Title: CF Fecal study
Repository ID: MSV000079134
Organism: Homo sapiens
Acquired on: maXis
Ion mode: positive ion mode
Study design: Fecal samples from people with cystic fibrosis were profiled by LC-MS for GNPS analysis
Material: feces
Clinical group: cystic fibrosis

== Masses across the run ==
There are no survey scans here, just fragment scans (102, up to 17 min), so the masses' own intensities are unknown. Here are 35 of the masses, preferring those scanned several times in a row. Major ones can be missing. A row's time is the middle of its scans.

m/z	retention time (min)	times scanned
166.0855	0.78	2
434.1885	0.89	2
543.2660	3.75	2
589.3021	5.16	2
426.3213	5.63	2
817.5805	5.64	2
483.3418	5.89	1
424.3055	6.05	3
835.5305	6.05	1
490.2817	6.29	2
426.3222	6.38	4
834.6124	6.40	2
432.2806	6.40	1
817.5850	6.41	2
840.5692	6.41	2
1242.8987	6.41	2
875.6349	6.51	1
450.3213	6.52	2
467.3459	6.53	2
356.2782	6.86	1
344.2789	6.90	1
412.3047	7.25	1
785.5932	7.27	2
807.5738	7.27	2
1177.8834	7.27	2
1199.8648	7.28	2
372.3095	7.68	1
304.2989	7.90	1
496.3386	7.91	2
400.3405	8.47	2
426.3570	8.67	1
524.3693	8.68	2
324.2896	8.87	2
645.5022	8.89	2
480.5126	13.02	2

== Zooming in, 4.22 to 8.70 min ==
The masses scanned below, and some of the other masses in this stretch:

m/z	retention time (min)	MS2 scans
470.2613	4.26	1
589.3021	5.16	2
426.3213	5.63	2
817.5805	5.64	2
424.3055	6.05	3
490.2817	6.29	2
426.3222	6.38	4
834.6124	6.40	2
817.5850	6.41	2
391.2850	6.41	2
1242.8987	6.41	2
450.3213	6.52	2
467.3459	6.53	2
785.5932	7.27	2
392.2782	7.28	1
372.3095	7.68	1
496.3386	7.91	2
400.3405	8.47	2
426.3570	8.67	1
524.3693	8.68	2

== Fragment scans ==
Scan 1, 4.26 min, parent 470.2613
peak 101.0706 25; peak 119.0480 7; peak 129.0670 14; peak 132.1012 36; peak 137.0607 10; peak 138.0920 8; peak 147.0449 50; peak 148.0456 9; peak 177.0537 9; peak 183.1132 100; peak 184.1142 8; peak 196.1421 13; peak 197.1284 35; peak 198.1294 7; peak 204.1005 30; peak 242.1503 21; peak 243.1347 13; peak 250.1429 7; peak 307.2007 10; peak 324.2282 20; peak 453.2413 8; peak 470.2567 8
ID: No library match. No formula scored well. Low-mass fragments fit 138.0920 C8H12NO+, 101.0706 C4H9N2O+.

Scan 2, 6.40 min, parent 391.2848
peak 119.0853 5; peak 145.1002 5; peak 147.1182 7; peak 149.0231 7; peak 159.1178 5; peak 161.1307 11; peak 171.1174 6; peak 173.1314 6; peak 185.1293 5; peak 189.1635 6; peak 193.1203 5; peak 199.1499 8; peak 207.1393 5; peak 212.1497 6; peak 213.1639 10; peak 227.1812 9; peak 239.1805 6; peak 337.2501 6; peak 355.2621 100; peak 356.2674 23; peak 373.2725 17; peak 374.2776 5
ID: [M+H-H2O]+ of C24H40O5; probably cholic acid, CC(CCC(=O)O)C1CCC2C3C(O)CC4CC(O)CCC4(C)C3CC(O)C12C or a near isomer. Confidence 0.75. Class: Steroids and steroid derivatives.
Possible structures (probability): 0.18 cholic acid, CC(CCC(=O)O)C1CCC2C3C(O)CC4CC(O)CCC4(C)C3CC(O)C12C as [M+H-H2O]+; 0.04 CC(CCC(=O)O)C1CCC2C3CCC4CC(O)CCC4(C)C34OC4CC12C as [M+H]+; 0.04 3beta-Hydroxy-11-oxo-5beta-cholan-24-oic Acid, CC(CCC(=O)O)C1CCC2C3CCC4CC(O)CCC4(C)C3C(=O)CC12C as [M+H]+; 0.04 CC(CCC(=O)O)C1CCC2C3C(O)CC4CC(O)CCC4(C)C3C(O)CC12C as [M+H-H2O]+; 0.04 3alpha,12alpha,15alpha-Trihydroxy-5beta-cholan-24-oic Acid, CC(CCC(=O)O)C1CC(O)C2C3CCC4CC(O)CCC4(C)C3CC(O)C12C as [M+H-H2O]+; 0.66 something else
Peaks: 373.2725 C24H37O3+ loss of H2O; 355.2621 C24H35O2+ loss of 2 H2O; 337.2501 C24H33O+ loss of 3 H2O; 213.1639 C16H21+; 189.1635 C14H21+; 173.1314 C13H17+; 171.1174 C13H15+; 149.0231 C8H5O3+; 145.1002 C11H13+; 119.0853 C9H11+

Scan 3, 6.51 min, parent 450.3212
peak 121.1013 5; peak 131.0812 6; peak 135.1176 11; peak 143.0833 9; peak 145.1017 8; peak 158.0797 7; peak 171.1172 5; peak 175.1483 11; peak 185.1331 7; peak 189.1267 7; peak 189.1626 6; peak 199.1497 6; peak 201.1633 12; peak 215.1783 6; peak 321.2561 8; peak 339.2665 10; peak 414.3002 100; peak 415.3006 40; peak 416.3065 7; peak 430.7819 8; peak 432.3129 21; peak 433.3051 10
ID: [M+H]+ of C26H43NO5: Glycoursodeoxycholic acid, CC(CCC(=O)NCC(=O)O)C1CCC2C3C(O)CC4CC(O)CCC4(C)C3CCC12C, or an isomer much like it. Confidence 0.95. Class: Steroids and steroid derivatives.
Peaks: 414.3002 C26H40NO3+ loss of 2 H2O; 339.2665 C24H35O+; 321.2561 C24H33+; 215.1783 C16H23+; 201.1633 C15H21+; 189.1626 C14H21+; 189.1267 C13H17O+; 185.1331 C14H17+; 175.1483 C13H19+; 171.1172 C13H15+; 145.1017 C11H13+; 121.1013 C9H13+

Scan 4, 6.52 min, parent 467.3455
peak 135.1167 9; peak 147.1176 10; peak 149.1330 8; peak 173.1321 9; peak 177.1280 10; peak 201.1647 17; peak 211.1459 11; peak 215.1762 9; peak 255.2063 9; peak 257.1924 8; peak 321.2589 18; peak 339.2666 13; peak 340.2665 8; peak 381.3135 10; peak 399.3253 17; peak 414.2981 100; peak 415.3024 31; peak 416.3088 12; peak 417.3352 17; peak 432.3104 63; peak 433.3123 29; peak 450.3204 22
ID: Comes out with scan 3, and the two masses fit one molecule, C26H43NO5, as [M+H]+ there and [M+NH4]+ here. So this ion is probably C26H47N2O5+.
Peaks: 450.3204 C26H44NO5+ loss of NH3; 432.3104 C26H42NO4+ loss of H2O + NH3; 414.2981 C26H40NO3+ loss of 2 H2O + NH3; 339.2666 C24H35O+; 321.2589 C24H33+; 255.2063 C14H27N2O2+; 215.1762 C11H23N2O2+; 201.1647 C15H21+; 177.1280 C12H17O+; 173.1321 C13H17+; 149.1330 C11H17+; 135.1167 C10H15+

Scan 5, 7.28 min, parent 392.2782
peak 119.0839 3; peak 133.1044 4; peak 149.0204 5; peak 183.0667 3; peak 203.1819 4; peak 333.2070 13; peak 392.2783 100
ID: Tentative composition C21H39NNaO4+. A better scan would help confirm this.

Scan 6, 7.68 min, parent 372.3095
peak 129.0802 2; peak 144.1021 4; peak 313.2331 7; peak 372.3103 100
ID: Tentative composition C21H42NO4+.

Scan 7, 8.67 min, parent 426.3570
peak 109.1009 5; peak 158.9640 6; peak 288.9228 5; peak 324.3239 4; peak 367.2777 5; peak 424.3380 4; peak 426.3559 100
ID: Tentative composition C25H48NO4+. A better scan would help confirm this.

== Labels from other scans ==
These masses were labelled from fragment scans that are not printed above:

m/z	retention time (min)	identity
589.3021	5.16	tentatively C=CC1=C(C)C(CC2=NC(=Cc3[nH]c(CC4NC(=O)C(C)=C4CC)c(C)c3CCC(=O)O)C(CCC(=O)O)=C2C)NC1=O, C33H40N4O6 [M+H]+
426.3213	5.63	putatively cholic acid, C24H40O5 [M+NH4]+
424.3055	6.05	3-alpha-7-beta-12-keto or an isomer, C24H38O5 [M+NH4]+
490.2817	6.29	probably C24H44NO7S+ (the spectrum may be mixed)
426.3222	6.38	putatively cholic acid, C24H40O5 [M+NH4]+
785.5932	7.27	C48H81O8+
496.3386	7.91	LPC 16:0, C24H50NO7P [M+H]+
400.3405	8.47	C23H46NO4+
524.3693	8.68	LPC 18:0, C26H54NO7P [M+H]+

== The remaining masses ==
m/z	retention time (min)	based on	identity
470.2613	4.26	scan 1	unknown
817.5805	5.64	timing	probably [2M+H]+ of the molecule that gives 426.3213 (putatively cholic acid)
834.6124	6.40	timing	probably [2M+NH4]+ of the molecule that gives 426.3222 (putatively cholic acid)
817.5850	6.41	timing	probably [2M+H]+ of the molecule that gives 426.3222 (putatively cholic acid)
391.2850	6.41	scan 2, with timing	probably [M+H-H2O]+ of the molecule that gives 426.3222 (putatively cholic acid)
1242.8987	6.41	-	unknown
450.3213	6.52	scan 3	Glycoursodeoxycholic acid or an isomer, C26H43NO5 [M+H]+
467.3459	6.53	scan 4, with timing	probably [M+NH4]+ of the molecule that gives 450.3213 (Glycoursodeoxycholic acid or an isomer)
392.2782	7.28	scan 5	tentatively C21H39NNaO4+
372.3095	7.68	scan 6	tentatively C21H42NO4+
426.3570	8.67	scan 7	tentatively C25H48NO4+

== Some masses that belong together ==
- At 5.63 min, 2 masses probably come from one molecule, putatively cholic acid (C24H40O5): 426.3213 [M+NH4]+ and 817.5805 [2M+H]+.
- At 6.38 min, 4 masses probably come from one molecule, putatively cholic acid (C24H40O5): 426.3222 [M+NH4]+, 391.2850 [M+H-H2O]+, 817.5850 [2M+H]+ and 834.6124 [2M+NH4]+.
- At 6.52 min, 2 masses probably come from one molecule, Glycoursodeoxycholic acid or an isomer (C26H43NO5): 450.3213 [M+H]+ and 467.3459 [M+NH4]+.